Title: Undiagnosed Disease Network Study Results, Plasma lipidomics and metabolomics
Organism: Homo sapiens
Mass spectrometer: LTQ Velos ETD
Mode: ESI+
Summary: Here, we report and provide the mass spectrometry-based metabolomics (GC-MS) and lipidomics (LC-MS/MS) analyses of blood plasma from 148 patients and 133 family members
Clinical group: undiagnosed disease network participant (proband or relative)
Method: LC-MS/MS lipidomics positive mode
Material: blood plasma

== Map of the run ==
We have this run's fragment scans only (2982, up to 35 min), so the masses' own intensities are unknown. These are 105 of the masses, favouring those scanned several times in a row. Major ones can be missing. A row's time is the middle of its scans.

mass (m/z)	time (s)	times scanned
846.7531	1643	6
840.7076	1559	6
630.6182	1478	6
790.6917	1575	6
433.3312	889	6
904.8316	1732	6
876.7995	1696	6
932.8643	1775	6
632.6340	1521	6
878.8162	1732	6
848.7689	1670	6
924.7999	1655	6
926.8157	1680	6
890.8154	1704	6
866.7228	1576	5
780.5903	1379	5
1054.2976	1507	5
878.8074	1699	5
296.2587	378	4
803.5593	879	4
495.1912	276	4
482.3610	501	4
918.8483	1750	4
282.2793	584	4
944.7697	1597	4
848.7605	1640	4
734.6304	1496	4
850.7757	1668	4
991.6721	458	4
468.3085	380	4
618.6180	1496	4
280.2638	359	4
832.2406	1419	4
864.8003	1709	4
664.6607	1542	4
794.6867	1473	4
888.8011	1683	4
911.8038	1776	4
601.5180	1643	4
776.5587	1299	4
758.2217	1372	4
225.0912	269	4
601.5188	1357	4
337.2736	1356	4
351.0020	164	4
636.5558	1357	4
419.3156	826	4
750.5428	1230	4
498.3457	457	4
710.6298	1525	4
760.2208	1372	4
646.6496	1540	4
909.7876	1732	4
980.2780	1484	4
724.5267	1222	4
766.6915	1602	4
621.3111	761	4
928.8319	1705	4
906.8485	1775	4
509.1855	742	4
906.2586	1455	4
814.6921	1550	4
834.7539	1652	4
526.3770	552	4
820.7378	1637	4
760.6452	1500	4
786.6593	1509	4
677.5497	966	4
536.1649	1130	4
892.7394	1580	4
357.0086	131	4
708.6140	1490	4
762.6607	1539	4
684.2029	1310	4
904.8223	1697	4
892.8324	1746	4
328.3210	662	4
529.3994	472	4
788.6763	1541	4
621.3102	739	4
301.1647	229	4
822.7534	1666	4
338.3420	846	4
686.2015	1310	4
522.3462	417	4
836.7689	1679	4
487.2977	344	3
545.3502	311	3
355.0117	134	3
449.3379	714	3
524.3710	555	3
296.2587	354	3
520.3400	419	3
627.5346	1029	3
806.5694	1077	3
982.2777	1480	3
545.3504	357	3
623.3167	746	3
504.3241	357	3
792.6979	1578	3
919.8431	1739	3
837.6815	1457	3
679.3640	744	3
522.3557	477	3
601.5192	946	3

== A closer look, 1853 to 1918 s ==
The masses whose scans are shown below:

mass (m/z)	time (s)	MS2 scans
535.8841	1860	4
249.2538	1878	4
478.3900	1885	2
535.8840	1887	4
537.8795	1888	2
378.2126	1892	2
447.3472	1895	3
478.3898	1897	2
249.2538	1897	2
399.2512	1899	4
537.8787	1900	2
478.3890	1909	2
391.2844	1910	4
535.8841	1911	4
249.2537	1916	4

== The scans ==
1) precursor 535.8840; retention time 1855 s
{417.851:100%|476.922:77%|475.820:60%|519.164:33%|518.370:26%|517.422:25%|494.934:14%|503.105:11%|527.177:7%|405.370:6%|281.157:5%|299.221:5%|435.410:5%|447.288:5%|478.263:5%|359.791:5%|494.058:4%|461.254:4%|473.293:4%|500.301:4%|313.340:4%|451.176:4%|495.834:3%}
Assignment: Reads as inorganic or metal-containing ion. This scan alone may not settle the call.

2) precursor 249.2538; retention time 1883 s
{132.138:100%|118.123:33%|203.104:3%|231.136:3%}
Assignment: By mass alone: 132.138 C7H18NO+, 118.123 C6H16NO+.

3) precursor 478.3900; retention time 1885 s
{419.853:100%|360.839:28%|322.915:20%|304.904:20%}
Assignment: Ion formula probably C29H52NO4+. This scan alone may not settle the call. Some main peaks are unassigned, so the spectrum may be mixed.

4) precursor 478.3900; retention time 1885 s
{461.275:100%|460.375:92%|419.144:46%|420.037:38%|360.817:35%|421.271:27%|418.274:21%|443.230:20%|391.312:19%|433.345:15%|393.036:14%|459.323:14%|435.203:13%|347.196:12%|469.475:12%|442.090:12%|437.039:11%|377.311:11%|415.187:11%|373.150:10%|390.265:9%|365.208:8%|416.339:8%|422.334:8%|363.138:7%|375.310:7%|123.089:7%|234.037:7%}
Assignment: Ion formula probably C29H52NO4+. This scan alone may not settle the call.

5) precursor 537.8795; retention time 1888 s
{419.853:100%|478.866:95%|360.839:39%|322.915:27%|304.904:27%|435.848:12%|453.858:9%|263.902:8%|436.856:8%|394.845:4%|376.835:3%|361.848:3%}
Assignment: Reads as inorganic or metal-containing ion.

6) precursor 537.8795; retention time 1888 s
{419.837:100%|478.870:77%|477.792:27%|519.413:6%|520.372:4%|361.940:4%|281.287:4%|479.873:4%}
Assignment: Reads as inorganic or metal-containing ion. This scan alone may not settle the call.

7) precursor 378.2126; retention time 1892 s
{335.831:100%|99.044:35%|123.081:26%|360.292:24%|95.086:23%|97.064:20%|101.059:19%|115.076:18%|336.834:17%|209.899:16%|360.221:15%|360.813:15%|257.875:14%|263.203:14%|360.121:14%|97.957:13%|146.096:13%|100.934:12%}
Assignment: By mass alone: 146.096 C10H12N+, 123.081 C8H11O+, 95.086 C7H11+.

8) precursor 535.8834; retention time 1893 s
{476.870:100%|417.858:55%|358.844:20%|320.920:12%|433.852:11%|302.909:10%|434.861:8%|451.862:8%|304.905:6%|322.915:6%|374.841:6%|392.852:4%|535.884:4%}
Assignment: Reads as inorganic or metal-containing ion.

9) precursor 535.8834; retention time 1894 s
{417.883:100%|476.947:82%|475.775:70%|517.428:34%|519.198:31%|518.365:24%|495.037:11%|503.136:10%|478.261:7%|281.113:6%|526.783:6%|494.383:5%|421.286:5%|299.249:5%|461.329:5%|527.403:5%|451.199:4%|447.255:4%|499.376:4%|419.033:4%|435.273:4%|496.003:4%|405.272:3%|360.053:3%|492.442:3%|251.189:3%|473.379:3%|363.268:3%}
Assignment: Reads as inorganic or metal-containing ion. This scan alone may not settle the call.

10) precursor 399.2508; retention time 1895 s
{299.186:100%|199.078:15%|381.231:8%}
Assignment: The ion is C18H40O7P+. This scan alone may not settle the call.

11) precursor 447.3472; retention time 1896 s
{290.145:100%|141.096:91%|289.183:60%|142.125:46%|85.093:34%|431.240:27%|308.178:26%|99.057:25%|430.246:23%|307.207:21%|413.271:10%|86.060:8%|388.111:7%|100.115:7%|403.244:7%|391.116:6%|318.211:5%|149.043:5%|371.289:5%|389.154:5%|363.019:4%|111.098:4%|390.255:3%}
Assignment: Ion formula probably C28H47O4+. This scan alone may not settle the call. Some main peaks are unassigned, so the spectrum may be mixed.

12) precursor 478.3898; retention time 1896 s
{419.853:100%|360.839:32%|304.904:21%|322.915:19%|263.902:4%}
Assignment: Ion formula probably C29H52NO4+. This scan alone may not settle the call. Some main peaks are unassigned, so the spectrum may be mixed.

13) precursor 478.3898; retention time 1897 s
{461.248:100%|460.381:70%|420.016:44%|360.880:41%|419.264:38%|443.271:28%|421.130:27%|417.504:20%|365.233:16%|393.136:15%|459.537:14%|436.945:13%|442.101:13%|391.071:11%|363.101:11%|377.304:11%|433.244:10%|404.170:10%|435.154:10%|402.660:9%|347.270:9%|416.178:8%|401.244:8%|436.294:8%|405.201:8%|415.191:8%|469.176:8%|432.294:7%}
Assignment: Ion formula probably C29H52NO4+.

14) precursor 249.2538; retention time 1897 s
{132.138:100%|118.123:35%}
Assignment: By mass alone: 132.138 C7H18NO+, 118.123 C6H16NO+.

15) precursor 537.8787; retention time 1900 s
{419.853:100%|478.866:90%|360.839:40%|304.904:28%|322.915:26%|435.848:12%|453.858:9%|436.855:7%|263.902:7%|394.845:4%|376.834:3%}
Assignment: Reads as inorganic or metal-containing ion.

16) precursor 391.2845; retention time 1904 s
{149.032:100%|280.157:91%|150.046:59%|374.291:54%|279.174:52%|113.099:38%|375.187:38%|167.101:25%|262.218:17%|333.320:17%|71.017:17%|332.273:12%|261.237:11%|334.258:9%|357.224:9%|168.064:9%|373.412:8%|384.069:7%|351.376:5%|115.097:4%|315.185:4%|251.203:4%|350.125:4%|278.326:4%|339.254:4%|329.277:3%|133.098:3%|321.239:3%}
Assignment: Ion formula probably C24H39O4+. Some main peaks are unassigned, so the spectrum may be mixed.

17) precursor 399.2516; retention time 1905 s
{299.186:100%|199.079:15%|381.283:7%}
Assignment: The ion is C18H40O7P+. This scan alone may not settle the call.

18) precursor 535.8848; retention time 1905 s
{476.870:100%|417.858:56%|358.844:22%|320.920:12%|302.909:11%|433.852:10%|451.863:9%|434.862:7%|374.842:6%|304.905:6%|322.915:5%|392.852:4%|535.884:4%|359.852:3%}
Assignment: Reads as inorganic or metal-containing ion.

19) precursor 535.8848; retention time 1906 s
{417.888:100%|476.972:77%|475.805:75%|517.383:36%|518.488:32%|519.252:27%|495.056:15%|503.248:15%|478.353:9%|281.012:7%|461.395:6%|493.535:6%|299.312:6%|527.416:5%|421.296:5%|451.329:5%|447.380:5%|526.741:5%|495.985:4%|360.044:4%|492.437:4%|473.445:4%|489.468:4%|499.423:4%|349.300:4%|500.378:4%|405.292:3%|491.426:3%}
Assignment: Reads as inorganic or metal-containing ion. This scan alone may not settle the call.

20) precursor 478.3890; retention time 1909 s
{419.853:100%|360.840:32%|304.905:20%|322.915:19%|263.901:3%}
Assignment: Ion formula probably C29H52NO4+. This scan alone may not settle the call. Some main peaks are unassigned, so the spectrum may be mixed.

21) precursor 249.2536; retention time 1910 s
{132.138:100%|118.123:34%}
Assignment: By mass alone: 132.138 C7H18NO+, 118.123 C6H16NO+.

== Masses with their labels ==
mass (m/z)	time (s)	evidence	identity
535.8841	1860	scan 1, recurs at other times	probably an inorganic or metal-containing ion (perhaps background, or a peak's tail)
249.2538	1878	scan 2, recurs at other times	not assigned (perhaps background, or a peak's tail)
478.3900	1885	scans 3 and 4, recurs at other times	tentatively C29H52NO4+ (the spectrum may be mixed) (perhaps background, or a peak's tail)
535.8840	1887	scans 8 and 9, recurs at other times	probably an inorganic or metal-containing ion (perhaps background, or a peak's tail)
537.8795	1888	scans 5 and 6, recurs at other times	probably an inorganic or metal-containing ion (perhaps background, or a peak's tail)
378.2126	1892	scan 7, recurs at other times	not assigned (perhaps background, or a peak's tail)
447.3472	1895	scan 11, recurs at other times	tentatively C28H47O4+ (the spectrum may be mixed) (perhaps background, or a peak's tail)
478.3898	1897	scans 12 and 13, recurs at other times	tentatively C29H52NO4+ (the spectrum may be mixed) (perhaps background, or a peak's tail)
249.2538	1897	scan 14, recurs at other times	not assigned (perhaps background, or a peak's tail)
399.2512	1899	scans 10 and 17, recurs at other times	probably C18H40O7P+ (perhaps background, or a peak's tail)
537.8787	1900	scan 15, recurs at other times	probably an inorganic or metal-containing ion (perhaps background, or a peak's tail)
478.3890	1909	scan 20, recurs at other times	tentatively C29H52NO4+ (the spectrum may be mixed) (perhaps background, or a peak's tail)
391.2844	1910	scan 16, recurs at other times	tentatively C24H39O4+ (the spectrum may be mixed) (perhaps background, or a peak's tail)
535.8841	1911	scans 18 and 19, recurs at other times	probably an inorganic or metal-containing ion (perhaps background, or a peak's tail)
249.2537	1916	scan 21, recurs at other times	not assigned (perhaps background, or a peak's tail)